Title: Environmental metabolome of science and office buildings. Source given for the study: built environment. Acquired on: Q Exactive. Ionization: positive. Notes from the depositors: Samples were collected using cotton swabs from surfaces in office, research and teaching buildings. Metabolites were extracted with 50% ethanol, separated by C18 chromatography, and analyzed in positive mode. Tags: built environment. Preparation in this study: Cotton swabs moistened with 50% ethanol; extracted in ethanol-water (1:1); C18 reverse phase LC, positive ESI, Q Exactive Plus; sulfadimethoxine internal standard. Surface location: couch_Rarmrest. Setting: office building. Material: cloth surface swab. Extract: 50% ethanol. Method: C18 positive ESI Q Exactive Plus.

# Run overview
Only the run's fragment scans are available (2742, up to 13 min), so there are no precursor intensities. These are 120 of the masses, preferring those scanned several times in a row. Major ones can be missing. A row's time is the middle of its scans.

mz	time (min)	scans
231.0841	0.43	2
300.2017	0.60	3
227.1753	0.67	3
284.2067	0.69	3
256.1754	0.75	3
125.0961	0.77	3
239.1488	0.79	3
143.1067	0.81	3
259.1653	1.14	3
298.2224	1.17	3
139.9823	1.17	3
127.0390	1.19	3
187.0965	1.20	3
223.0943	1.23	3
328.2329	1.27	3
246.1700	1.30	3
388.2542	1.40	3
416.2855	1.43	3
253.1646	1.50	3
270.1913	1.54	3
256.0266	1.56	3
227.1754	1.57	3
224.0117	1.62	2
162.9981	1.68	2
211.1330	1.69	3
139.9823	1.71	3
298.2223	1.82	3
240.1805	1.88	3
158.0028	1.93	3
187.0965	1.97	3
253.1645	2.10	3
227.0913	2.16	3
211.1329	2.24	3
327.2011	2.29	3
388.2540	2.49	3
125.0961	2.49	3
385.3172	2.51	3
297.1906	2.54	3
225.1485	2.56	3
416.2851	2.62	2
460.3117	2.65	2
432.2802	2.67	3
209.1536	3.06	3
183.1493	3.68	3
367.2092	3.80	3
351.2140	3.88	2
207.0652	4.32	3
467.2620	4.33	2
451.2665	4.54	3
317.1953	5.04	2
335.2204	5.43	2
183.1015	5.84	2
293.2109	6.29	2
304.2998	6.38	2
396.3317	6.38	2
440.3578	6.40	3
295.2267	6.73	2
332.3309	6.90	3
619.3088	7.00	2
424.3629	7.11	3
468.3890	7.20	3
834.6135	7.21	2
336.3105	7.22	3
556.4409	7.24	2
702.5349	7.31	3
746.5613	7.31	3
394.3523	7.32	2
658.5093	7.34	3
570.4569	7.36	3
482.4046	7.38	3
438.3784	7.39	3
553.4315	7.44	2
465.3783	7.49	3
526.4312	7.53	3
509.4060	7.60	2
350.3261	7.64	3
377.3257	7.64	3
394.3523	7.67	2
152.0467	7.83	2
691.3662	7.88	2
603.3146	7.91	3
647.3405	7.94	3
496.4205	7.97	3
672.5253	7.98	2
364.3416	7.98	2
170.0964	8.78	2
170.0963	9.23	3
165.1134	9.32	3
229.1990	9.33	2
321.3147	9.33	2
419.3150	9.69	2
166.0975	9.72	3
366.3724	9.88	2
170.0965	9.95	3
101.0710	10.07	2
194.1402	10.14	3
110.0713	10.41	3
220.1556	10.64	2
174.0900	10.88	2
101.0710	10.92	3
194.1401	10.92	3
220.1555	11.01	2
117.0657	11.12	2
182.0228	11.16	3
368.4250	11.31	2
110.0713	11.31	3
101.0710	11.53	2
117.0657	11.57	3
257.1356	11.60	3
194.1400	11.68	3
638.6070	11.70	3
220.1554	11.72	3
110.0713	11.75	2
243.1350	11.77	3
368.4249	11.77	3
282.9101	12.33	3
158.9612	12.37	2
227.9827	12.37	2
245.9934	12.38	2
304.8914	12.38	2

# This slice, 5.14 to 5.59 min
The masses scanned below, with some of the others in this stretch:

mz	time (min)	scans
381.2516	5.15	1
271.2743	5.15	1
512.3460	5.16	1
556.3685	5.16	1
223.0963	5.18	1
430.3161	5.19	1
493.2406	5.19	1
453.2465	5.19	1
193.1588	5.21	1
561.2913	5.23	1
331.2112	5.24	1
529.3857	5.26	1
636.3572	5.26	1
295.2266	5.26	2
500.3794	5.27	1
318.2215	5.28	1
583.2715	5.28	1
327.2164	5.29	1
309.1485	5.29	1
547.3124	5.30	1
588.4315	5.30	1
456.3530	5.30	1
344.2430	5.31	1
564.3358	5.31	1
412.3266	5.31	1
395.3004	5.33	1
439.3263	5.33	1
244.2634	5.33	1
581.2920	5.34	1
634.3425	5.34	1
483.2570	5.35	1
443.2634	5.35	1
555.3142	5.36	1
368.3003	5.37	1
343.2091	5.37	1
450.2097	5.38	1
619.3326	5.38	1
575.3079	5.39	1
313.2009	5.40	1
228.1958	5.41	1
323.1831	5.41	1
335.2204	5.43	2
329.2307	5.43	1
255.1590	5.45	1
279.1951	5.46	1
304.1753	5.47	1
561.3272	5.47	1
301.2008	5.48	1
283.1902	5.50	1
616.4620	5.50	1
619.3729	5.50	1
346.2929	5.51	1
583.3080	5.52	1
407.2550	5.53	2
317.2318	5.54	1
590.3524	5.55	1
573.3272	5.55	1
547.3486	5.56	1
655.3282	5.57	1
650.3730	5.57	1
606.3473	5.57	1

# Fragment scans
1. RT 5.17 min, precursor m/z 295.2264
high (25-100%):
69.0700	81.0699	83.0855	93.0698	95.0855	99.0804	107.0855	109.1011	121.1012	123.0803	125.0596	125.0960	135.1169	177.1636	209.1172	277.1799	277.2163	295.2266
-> Ion C18H31O3+, likely [M+H]+ of C18H30O3; structure open. (p = 0.84).
Peak formulas, by exact mass:
  m/z 295.2266 C18H31O3+ (precursor)
  m/z 277.2163 C18H29O2+ (loss of H2O)
  m/z 209.1172 C12H17O3+ (loss of C6H14)
  m/z 177.1636 C13H21+
  m/z 135.1169 C10H15+
  m/z 125.0960 C8H13O+
  m/z 125.0596 C7H9O2+
  m/z 123.0803 C8H11O+
  m/z 121.1012 C9H13+
  m/z 109.1011 C8H13+
  m/z 107.0855 C8H11+
  m/z 99.0804 C6H11O+
  m/z 95.0855 C7H11+
  m/z 93.0698 C7H9+
  m/z 83.0855 C6H11+
  m/z 81.0699 C6H9+
  m/z 69.0700 C5H9+

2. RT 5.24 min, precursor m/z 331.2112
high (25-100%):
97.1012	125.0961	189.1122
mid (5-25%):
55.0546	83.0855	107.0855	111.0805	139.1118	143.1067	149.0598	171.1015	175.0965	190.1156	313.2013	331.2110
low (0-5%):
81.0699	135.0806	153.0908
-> Ion C17H31O6+, likely [M+H]+ of C17H30O6; structure open. (p = 0.96).
Peak formulas, by exact mass:
  m/z 331.2110 C17H31O6+ (precursor)
  m/z 313.2013 C17H29O5+ (loss of H2O)
  m/z 189.1122 C9H17O4+
  m/z 175.0965 C8H15O4+
  m/z 171.1015 C9H15O3+
  m/z 153.0908 C9H13O2+
  m/z 149.0598 C9H9O2+
  m/z 143.1067 C8H15O2+
  m/z 139.1118 C9H15O+
  m/z 135.0806 C9H11O+
  m/z 125.0961 C8H13O+
  m/z 111.0805 C7H11O+
  m/z 107.0855 C8H11+
  m/z 97.1012 C7H13+
  m/z 83.0855 C6H11+
  m/z 81.0699 C6H9+
  m/z 55.0546 C4H7+
Ranked candidates for C17H30O6 [M+H]+:
  O=C(O)CCCCCCCOC(=O)CCCCCCCC(=O)O (in silico) 0.10
  something else 0.90

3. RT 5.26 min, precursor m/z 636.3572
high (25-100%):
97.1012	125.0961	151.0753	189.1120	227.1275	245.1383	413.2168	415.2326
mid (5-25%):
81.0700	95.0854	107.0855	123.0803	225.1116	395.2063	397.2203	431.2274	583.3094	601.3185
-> Ion C30H54NO13+, likely [M+NH4]+ of C30H50O13; structure open. (p = 0.94).
Peak formulas, by exact mass:
  m/z 583.3094 C30H47O11+ (loss of 2 H2O + NH3)
  m/z 431.2274 C21H35O9+
  m/z 415.2326 C21H35O8+
  m/z 413.2168 C21H33O8+
  m/z 245.1383 C12H21O5+
  m/z 227.1275 C12H19O4+
  m/z 225.1116 C12H17O4+
  m/z 189.1120 C9H17O4+
  m/z 151.0753 C9H11O2+
  m/z 125.0961 C8H13O+
  m/z 123.0803 C8H11O+
  m/z 107.0855 C8H11+
  m/z 97.1012 C7H13+
  m/z 95.0854 C7H11+
  m/z 81.0700 C6H9+

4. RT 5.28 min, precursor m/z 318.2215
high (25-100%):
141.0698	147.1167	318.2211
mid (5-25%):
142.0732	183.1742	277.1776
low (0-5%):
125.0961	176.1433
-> Composition C23H28N+; not identified further. (p = 1.00). Class: Naphthalenes.
Peak formulas, by exact mass:
  m/z 318.2211 C23H28N+ (precursor)
  m/z 147.1167 C11H15+
  m/z 141.0698 C11H9+

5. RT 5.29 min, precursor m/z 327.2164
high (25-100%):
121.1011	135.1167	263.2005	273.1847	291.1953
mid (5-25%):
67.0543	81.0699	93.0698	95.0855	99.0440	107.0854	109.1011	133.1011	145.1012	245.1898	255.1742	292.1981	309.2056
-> Ion C18H31O5+, likely [M+H]+ of C18H30O5; structure open. (p = 0.84).
Peak formulas, by exact mass:
  m/z 309.2056 C18H29O4+ (loss of H2O)
  m/z 291.1953 C18H27O3+ (loss of 2 H2O)
  m/z 273.1847 C18H25O2+ (loss of 3 H2O)
  m/z 263.2005 C17H27O2+ (loss of CH2O2 + H2O)
  m/z 255.1742 C18H23O+
  m/z 245.1898 C17H25O+
  m/z 145.1012 C11H13+
  m/z 135.1167 C10H15+
  m/z 133.1011 C10H13+
  m/z 121.1011 C9H13+
  m/z 109.1011 C8H13+
  m/z 107.0854 C8H11+
  m/z 99.0440 C5H7O2+
  m/z 95.0855 C7H11+
  m/z 93.0698 C7H9+
  m/z 81.0699 C6H9+
  m/z 67.0543 C5H7+

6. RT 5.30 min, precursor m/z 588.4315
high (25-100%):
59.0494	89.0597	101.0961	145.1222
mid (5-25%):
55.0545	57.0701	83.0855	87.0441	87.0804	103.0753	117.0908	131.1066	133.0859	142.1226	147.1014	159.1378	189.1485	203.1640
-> Ion C28H62NO11+, likely [M+NH4]+ of C28H58O11; structure open. (p = 0.80). Class: Organooxygen compounds.
Peak formulas, by exact mass:
  m/z 203.1640 C11H23O3+
  m/z 189.1485 C10H21O3+
  m/z 159.1378 C9H19O2+
  m/z 147.1014 C7H15O3+
  m/z 145.1222 C8H17O2+
  m/z 133.0859 C6H13O3+
  m/z 131.1066 C7H15O2+
  m/z 117.0908 C6H13O2+
  m/z 103.0753 C5H11O2+
  m/z 101.0961 C6H13O+
  m/z 89.0597 C4H9O2+
  m/z 87.0804 C5H11O+
  m/z 87.0441 C4H7O2+
  m/z 83.0855 C6H11+
  m/z 59.0494 C3H7O+
  m/z 57.0701 C4H9+
  m/z 55.0545 C4H7+
Ranked candidates for C28H58O11 [M+NH4]+:
  CCCCOCCOCCOCCOCCOCCOCCOCCOCCOCCOCCOCCCC 0.22
  something else 0.78

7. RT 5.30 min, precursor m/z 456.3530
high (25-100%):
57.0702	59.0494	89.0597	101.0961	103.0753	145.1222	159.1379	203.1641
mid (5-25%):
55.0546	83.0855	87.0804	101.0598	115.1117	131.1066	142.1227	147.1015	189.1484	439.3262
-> Ion C22H50NO8+, likely [M+NH4]+ of C22H46O8; structure open. (p = 0.97). Class: Organooxygen compounds.
Peak formulas, by exact mass:
  m/z 439.3262 C22H47O8+ (loss of NH3)
  m/z 203.1641 C11H23O3+
  m/z 189.1484 C10H21O3+
  m/z 159.1379 C9H19O2+
  m/z 147.1015 C7H15O3+
  m/z 145.1222 C8H17O2+
  m/z 131.1066 C7H15O2+
  m/z 115.1117 C7H15O+
  m/z 103.0753 C5H11O2+
  m/z 101.0961 C6H13O+
  m/z 101.0598 C5H9O2+
  m/z 89.0597 C4H9O2+
  m/z 87.0804 C5H11O+
  m/z 83.0855 C6H11+
  m/z 59.0494 C3H7O+
  m/z 57.0702 C4H9+
  m/z 55.0546 C4H7+

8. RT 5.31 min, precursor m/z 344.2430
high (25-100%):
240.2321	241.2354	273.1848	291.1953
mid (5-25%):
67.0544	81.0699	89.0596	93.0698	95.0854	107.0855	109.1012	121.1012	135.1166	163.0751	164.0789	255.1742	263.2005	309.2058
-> Elutes with scan 5, and together they fit one molecule, C18H30O5, as [M+H]+ there and [M+NH4]+ here. So this ion is probably C18H34NO5+.
Peak formulas, by exact mass:
  m/z 309.2058 C18H29O4+ (loss of H2O + NH3)
  m/z 291.1953 C18H27O3+ (loss of 2 H2O + NH3)
  m/z 273.1848 C18H25O2+
  m/z 263.2005 C17H27O2+
  m/z 255.1742 C18H23O+
  m/z 240.2321 C15H30NO+
  m/z 163.0751 C10H11O2+
  m/z 135.1166 C10H15+
  m/z 121.1012 C9H13+
  m/z 109.1012 C8H13+
  m/z 107.0855 C8H11+
  m/z 95.0854 C7H11+
  m/z 93.0698 C7H9+
  m/z 81.0699 C6H9+
  m/z 67.0544 C5H7+

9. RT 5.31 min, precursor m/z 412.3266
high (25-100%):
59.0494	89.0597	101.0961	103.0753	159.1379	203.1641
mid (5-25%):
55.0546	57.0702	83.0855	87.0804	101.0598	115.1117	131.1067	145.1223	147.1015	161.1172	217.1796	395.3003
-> Ion C20H46NO7+, likely [M+NH4]+ of C20H42O7; structure open. (p = 0.96). Class: Organooxygen compounds.
Peak formulas, by exact mass:
  m/z 395.3003 C20H43O7+ (loss of NH3)
  m/z 217.1796 C12H25O3+
  m/z 203.1641 C11H23O3+
  m/z 161.1172 C8H17O3+
  m/z 159.1379 C9H19O2+
  m/z 147.1015 C7H15O3+
  m/z 145.1223 C8H17O2+
  m/z 131.1067 C7H15O2+
  m/z 115.1117 C7H15O+
  m/z 103.0753 C5H11O2+
  m/z 101.0961 C6H13O+
  m/z 101.0598 C5H9O2+
  m/z 89.0597 C4H9O2+
  m/z 87.0804 C5H11O+
  m/z 83.0855 C6H11+
  m/z 59.0494 C3H7O+
  m/z 57.0702 C4H9+
  m/z 55.0546 C4H7+

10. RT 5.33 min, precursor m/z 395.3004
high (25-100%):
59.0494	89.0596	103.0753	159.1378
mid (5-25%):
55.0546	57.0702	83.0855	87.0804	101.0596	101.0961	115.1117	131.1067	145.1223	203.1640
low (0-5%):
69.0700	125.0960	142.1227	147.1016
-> Elutes with scan 9, and the two masses fit one molecule, C20H42O7, as [M+NH4]+ there and [M+H]+ here. So this ion is probably C20H43O7+.
Peak formulas, by exact mass:
  m/z 203.1640 C11H23O3+
  m/z 159.1378 C9H19O2+
  m/z 147.1016 C7H15O3+
  m/z 145.1223 C8H17O2+
  m/z 131.1067 C7H15O2+
  m/z 125.0960 C8H13O+
  m/z 115.1117 C7H15O+
  m/z 103.0753 C5H11O2+
  m/z 101.0961 C6H13O+
  m/z 101.0596 C5H9O2+
  m/z 89.0596 C4H9O2+
  m/z 87.0804 C5H11O+
  m/z 83.0855 C6H11+
  m/z 69.0700 C5H9+
  m/z 59.0494 C3H7O+
  m/z 57.0702 C4H9+
  m/z 55.0546 C4H7+

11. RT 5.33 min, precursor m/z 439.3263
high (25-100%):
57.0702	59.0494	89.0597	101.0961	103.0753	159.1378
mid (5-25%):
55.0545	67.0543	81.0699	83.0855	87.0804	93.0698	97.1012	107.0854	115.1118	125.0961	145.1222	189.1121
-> Comes out with scan 7, and together they fit one molecule, C22H46O8, as [M+NH4]+ there and [M+H]+ here. So this ion is probably C22H47O8+.
Peak formulas, by exact mass:
  m/z 189.1121 C9H17O4+
  m/z 159.1378 C9H19O2+
  m/z 145.1222 C8H17O2+
  m/z 125.0961 C8H13O+
  m/z 115.1118 C7H15O+
  m/z 107.0854 C8H11+
  m/z 103.0753 C5H11O2+
  m/z 101.0961 C6H13O+
  m/z 97.1012 C7H13+
  m/z 93.0698 C7H9+
  m/z 89.0597 C4H9O2+
  m/z 87.0804 C5H11O+
  m/z 83.0855 C6H11+
  m/z 81.0699 C6H9+
  m/z 67.0543 C5H7+
  m/z 59.0494 C3H7O+
  m/z 57.0702 C4H9+
  m/z 55.0545 C4H7+

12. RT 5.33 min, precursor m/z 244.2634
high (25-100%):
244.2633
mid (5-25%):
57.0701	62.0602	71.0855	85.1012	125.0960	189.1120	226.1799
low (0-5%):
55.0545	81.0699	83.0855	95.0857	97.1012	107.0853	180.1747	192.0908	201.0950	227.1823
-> Ion C15H34NO+, likely [M+H]+ of C15H33NO; structure open. (p = 0.97).
Peak formulas, by exact mass:
  m/z 244.2633 C15H34NO+ (precursor)
  m/z 97.1012 C7H13+
  m/z 95.0857 C7H11+
  m/z 85.1012 C6H13+
  m/z 83.0855 C6H11+
  m/z 81.0699 C6H9+
  m/z 71.0855 C5H11+
  m/z 62.0602 C2H8NO+
  m/z 57.0701 C4H9+
  m/z 55.0545 C4H7+
Ranked candidates for C15H33NO [M+H]+:
  2-(tridecan-2-ylamino)ethanol, CCCCCCCCCCCC(C)NCCO 0.23
  something else 0.77

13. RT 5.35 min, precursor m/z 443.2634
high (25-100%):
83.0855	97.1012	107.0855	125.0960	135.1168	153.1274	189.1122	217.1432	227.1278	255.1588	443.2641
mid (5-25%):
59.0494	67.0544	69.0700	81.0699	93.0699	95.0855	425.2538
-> Composition C23H39O8+; not identified further. (p = 0.93).
Peak formulas, by exact mass:
  m/z 443.2641 C23H39O8+ (precursor)
  m/z 425.2538 C23H37O7+ (loss of H2O)
  m/z 255.1588 C14H23O4+
  m/z 227.1278 C12H19O4+
  m/z 217.1432 C11H21O4+
  m/z 189.1122 C9H17O4+
  m/z 153.1274 C10H17O+
  m/z 135.1168 C10H15+
  m/z 125.0960 C8H13O+
  m/z 107.0855 C8H11+
  m/z 97.1012 C7H13+
  m/z 95.0855 C7H11+
  m/z 93.0699 C7H9+
  m/z 83.0855 C6H11+
  m/z 81.0699 C6H9+
  m/z 69.0700 C5H9+
  m/z 67.0544 C5H7+
  m/z 59.0494 C3H7O+

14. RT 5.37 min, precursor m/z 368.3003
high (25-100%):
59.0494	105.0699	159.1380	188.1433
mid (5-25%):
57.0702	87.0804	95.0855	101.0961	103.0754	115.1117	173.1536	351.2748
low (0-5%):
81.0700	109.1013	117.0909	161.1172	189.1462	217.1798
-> Losses from the precursor: NH3 to 351.2748. By mass alone: 159.1380 C9H19O2+, 115.1117 C7H15O+, 105.0699 C8H9+, 103.0754 C5H11O2+, 101.0961 C6H13O+, 95.0855 C7H11+, 87.0804 C5H11O+, 59.0494 C3H7O+, 57.0702 C4H9+. No formula scored well. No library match.

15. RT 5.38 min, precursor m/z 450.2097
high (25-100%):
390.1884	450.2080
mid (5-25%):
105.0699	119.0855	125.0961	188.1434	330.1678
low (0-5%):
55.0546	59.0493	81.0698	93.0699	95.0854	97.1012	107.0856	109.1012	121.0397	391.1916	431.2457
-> Ion C21H33NNaO8+, likely [M+Na]+ of C21H33NO8; structure open. (p = 0.76).
Peak formulas, by exact mass:
  m/z 450.2080 C21H33NNaO8+ (precursor)
  m/z 390.1884 C19H29NNaO6+ (loss of C2H4O2)
  m/z 330.1678 C17H25NNaO4+
  m/z 188.1434 C13H18N+
  m/z 125.0961 C8H13O+
  m/z 119.0855 C9H11+
  m/z 109.1012 C8H13+
  m/z 107.0856 C8H11+
  m/z 105.0699 C8H9+
  m/z 97.1012 C7H13+
  m/z 95.0854 C7H11+
  m/z 93.0699 C7H9+
  m/z 81.0698 C6H9+
  m/z 59.0493 C3H7O+
  m/z 55.0546 C4H7+

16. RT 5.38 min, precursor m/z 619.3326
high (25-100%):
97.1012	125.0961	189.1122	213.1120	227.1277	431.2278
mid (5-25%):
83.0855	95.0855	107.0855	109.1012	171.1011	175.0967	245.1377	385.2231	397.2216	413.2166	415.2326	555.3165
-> Tentative composition C30H51O13+. (p = 0.81).
Peak formulas, by exact mass:
  m/z 555.3165 C29H47O10+ (loss of CH2O2 + H2O)
  m/z 431.2278 C21H35O9+
  m/z 415.2326 C21H35O8+
  m/z 413.2166 C21H33O8+
  m/z 397.2216 C21H33O7+
  m/z 385.2231 C20H33O7+
  m/z 245.1377 C12H21O5+
  m/z 227.1277 C12H19O4+
  m/z 213.1120 C11H17O4+
  m/z 189.1122 C9H17O4+
  m/z 175.0967 C8H15O4+
  m/z 171.1011 C9H15O3+
  m/z 125.0961 C8H13O+
  m/z 109.1012 C8H13+
  m/z 107.0855 C8H11+
  m/z 97.1012 C7H13+
  m/z 95.0855 C7H11+
  m/z 83.0855 C6H11+

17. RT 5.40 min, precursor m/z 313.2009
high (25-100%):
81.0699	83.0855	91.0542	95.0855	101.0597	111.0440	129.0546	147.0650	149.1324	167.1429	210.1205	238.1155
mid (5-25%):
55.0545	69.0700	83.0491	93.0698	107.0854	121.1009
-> Composition C17H29O5+; not identified further. (p = 0.99).
Peak formulas, by exact mass:
  m/z 167.1429 C11H19O+
  m/z 149.1324 C11H17+
  m/z 147.0650 C6H11O4+
  m/z 129.0546 C6H9O3+
  m/z 121.1009 C9H13+
  m/z 111.0440 C6H7O2+
  m/z 107.0854 C8H11+
  m/z 101.0597 C5H9O2+
  m/z 95.0855 C7H11+
  m/z 93.0698 C7H9+
  m/z 91.0542 C7H7+
  m/z 83.0855 C6H11+
  m/z 83.0491 C5H7O+
  m/z 81.0699 C6H9+
  m/z 69.0700 C5H9+
  m/z 55.0545 C4H7+

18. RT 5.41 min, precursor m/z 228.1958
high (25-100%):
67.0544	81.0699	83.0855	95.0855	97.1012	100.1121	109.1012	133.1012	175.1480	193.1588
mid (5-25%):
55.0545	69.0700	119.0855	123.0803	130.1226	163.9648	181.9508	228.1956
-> Composition C13H26NO2+; not identified further. (p = 1.00). Class: Fatty Acyls.
Peak formulas, by exact mass:
  m/z 228.1956 C13H26NO2+ (precursor)
  m/z 193.1588 C13H21O+ (loss of H2O + NH3)
  m/z 175.1480 C13H19+ (loss of 2 H2O + NH3)
  m/z 133.1012 C10H13+
  m/z 130.1226 C7H16NO+ (loss of C6H10O)
  m/z 123.0803 C8H11O+
  m/z 119.0855 C9H11+
  m/z 109.1012 C8H13+
  m/z 100.1121 C6H14N+
  m/z 97.1012 C7H13+
  m/z 95.0855 C7H11+
  m/z 83.0855 C6H11+
  m/z 81.0699 C6H9+
  m/z 69.0700 C5H9+
  m/z 67.0544 C5H7+
  m/z 55.0545 C4H7+

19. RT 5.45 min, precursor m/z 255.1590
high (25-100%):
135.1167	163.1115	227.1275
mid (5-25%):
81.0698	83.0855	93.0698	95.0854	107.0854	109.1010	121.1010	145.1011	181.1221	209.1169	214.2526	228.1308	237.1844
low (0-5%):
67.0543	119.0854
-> Composition C14H23O4+; not identified further. (p = 1.00).
Peak formulas, by exact mass:
  m/z 227.1275 C12H19O4+ (loss of C2H4)
  m/z 209.1169 C12H17O3+ (loss of C2H6O)
  m/z 181.1221 C11H17O2+ (loss of C3H6O2)
  m/z 163.1115 C11H15O+ (loss of C3H8O3)
  m/z 145.1011 C11H13+
  m/z 135.1167 C10H15+
  m/z 121.1010 C9H13+
  m/z 119.0854 C9H11+
  m/z 109.1010 C8H13+
  m/z 107.0854 C8H11+
  m/z 95.0854 C7H11+
  m/z 93.0698 C7H9+
  m/z 83.0855 C6H11+
  m/z 81.0698 C6H9+
  m/z 67.0543 C5H7+

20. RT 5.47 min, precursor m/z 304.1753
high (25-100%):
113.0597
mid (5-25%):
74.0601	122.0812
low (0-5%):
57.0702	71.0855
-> Composition C14H26NO6+; not identified further. (p = 1.00).
Peak formulas, by exact mass:
  m/z 113.0597 C6H9O2+

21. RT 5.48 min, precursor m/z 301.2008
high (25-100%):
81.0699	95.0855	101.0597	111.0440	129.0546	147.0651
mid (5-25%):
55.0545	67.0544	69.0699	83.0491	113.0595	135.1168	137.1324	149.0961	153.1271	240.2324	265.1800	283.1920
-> Composition C16H29O5+; not identified further. (p = 0.98).
Peak formulas, by exact mass:
  m/z 265.1800 C16H25O3+ (loss of 2 H2O)
  m/z 153.1271 C10H17O+
  m/z 149.0961 C10H13O+
  m/z 147.0651 C6H11O4+
  m/z 137.1324 C10H17+
  m/z 135.1168 C10H15+
  m/z 129.0546 C6H9O3+
  m/z 113.0595 C6H9O2+
  m/z 111.0440 C6H7O2+
  m/z 101.0597 C5H9O2+
  m/z 95.0855 C7H11+
  m/z 83.0491 C5H7O+
  m/z 81.0699 C6H9+
  m/z 69.0699 C5H9+
  m/z 67.0544 C5H7+
  m/z 55.0545 C4H7+

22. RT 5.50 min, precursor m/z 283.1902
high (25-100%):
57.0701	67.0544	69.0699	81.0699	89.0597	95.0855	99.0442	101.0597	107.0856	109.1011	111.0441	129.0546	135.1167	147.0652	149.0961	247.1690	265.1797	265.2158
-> Composition C16H27O4+; not identified further. (p = 0.99).
Peak formulas, by exact mass:
  m/z 265.1797 C16H25O3+ (loss of H2O)
  m/z 247.1690 C16H23O2+ (loss of 2 H2O)
  m/z 149.0961 C10H13O+
  m/z 147.0652 C6H11O4+
  m/z 135.1167 C10H15+
  m/z 129.0546 C6H9O3+
  m/z 111.0441 C6H7O2+
  m/z 109.1011 C8H13+
  m/z 107.0856 C8H11+
  m/z 101.0597 C5H9O2+
  m/z 99.0442 C5H7O2+
  m/z 95.0855 C7H11+
  m/z 81.0699 C6H9+
  m/z 69.0699 C5H9+
  m/z 67.0544 C5H7+
  m/z 57.0701 C4H9+

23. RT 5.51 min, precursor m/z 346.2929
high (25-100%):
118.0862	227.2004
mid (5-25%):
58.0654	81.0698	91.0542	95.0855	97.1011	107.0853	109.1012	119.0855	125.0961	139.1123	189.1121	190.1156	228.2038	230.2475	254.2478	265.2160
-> By mass alone: 139.1123 C9H15O+, 125.0961 C8H13O+, 119.0855 C9H11+, 118.0862 C5H12NO2+, 109.1012 C8H13+, 107.0853 C8H11+, 97.1011 C7H13+, 95.0855 C7H11+, 91.0542 C7H7+, 81.0698 C6H9+, 58.0654 C3H8N+. No formula scored well. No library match.

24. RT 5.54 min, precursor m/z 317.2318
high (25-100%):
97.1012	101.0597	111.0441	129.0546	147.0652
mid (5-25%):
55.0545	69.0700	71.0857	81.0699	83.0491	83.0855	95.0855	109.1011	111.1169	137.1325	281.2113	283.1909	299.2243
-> Ion C17H33O5+, likely [M+H]+ of C17H32O5; structure open. (p = 0.97).
Peak formulas, by exact mass:
  m/z 283.1909 C16H27O4+
  m/z 281.2113 C17H29O3+ (loss of 2 H2O)
  m/z 147.0652 C6H11O4+
  m/z 137.1325 C10H17+
  m/z 129.0546 C6H9O3+
  m/z 111.1169 C8H15+
  m/z 111.0441 C6H7O2+
  m/z 109.1011 C8H13+
  m/z 101.0597 C5H9O2+
  m/z 97.1012 C7H13+
  m/z 95.0855 C7H11+
  m/z 83.0855 C6H11+
  m/z 83.0491 C5H7O+
  m/z 81.0699 C6H9+
  m/z 71.0857 C5H11+
  m/z 69.0700 C5H9+
  m/z 55.0545 C4H7+

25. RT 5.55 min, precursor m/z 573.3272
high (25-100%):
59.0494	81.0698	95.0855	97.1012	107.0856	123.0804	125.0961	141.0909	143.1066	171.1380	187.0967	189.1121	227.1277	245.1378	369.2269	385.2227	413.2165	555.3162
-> Tentative composition C29H49O11+. Another ion of the same compound would help confirm this. (p = 0.77).
Peak formulas, by exact mass:
  m/z 555.3162 C29H47O10+ (loss of H2O)
  m/z 413.2165 C21H33O8+
  m/z 385.2227 C20H33O7+
  m/z 369.2269 C20H33O6+
  m/z 245.1378 C12H21O5+
  m/z 227.1277 C12H19O4+
  m/z 189.1121 C9H17O4+
  m/z 187.0967 C9H15O4+
  m/z 171.1380 C10H19O2+
  m/z 143.1066 C8H15O2+
  m/z 141.0909 C8H13O2+
  m/z 125.0961 C8H13O+
  m/z 123.0804 C8H11O+
  m/z 107.0856 C8H11+
  m/z 97.1012 C7H13+
  m/z 95.0855 C7H11+
  m/z 81.0698 C6H9+
  m/z 59.0494 C3H7O+

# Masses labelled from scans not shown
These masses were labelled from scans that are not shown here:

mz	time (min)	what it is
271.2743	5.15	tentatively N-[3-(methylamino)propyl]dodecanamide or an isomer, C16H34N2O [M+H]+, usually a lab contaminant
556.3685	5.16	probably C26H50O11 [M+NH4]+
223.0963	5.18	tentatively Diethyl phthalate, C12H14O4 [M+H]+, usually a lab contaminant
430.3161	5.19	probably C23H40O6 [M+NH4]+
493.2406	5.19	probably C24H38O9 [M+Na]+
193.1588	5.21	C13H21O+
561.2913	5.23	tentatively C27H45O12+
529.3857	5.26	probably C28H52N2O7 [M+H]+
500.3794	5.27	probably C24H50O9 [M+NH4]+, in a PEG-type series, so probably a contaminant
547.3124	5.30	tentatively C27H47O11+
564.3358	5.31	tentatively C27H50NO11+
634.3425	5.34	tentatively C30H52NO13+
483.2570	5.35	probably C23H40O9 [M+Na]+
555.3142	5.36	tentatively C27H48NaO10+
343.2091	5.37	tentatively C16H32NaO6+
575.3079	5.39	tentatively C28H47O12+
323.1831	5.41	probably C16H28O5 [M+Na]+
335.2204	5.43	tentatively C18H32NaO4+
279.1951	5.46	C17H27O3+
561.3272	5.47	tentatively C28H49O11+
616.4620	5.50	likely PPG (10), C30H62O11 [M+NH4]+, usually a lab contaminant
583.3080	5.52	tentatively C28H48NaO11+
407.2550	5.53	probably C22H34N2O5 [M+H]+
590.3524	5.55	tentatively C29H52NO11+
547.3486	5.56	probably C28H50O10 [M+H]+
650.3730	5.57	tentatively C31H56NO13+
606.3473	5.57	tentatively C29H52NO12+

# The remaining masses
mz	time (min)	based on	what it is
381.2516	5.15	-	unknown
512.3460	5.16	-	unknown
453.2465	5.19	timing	probably [M+H-H2O]+ of the molecule that gives 493.2406 (C24H38O9)
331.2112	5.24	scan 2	probably C17H30O6 [M+H]+
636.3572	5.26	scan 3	probably C30H50O13 [M+NH4]+
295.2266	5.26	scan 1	probably C18H30O3 [M+H]+
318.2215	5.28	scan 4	C23H28N+
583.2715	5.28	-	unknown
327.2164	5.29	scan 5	probably C18H30O5 [M+H]+
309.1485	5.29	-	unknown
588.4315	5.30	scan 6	probably C28H58O11 [M+NH4]+, in a PEG-type series, so probably a contaminant
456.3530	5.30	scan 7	probably C22H46O8 [M+NH4]+, in a PEG-type series, so probably a contaminant
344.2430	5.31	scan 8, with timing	probably [M+NH4]+ of the molecule that gives 327.2164 (C18H30O5)
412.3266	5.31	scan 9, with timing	probably [M+NH4]+ of the molecule that gives 395.3004 (C20H42O7)
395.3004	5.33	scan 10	probably C20H42O7 [M+H]+
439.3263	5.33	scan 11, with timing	probably [M+H]+ of the molecule that gives 456.3530 (C22H46O8), in a PEG-type series, so probably a contaminant
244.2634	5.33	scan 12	probably C15H33NO [M+H]+
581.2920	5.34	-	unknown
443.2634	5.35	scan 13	C23H39O8+
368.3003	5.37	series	probably an ethoxylated polymer, in a series with steps of C2H4O
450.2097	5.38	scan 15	probably C21H33NO8 [M+Na]+
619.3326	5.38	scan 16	tentatively C30H51O13+
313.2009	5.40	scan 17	C17H29O5+
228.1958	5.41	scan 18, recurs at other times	C13H26NO2+ (perhaps background, or a peak's tail)
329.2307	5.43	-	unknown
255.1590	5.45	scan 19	C14H23O4+
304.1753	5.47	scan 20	C14H26NO6+
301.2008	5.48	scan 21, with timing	probably [M+H]+ of the molecule that gives 323.1831 (C16H28O5)
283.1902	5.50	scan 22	C16H27O4+
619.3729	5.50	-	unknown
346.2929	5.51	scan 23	unknown
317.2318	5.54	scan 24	probably C17H32O5 [M+H]+
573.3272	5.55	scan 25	tentatively C29H49O11+
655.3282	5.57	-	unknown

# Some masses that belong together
- At 5.19 min, 2 masses probably come from one molecule, C24H38O9: 493.2406 [M+Na]+ and 453.2465 [M+H-H2O]+.
- At 5.29 min, 2 masses probably come from one molecule, C18H30O5: 327.2164 [M+H]+ and 344.2430 [M+NH4]+.
- At 5.30 min, 2 masses probably come from one molecule, C22H46O8, in a PEG-type series, so probably a contaminant: 456.3530 [M+NH4]+ and 439.3263 [M+H]+.
- At 5.33 min, 2 masses probably come from one molecule, C20H42O7: 395.3004 [M+H]+ and 412.3266 [M+NH4]+.
- At 5.41 min, 2 masses probably come from one molecule, C16H28O5: 323.1831 [M+Na]+ and 301.2008 [M+H]+.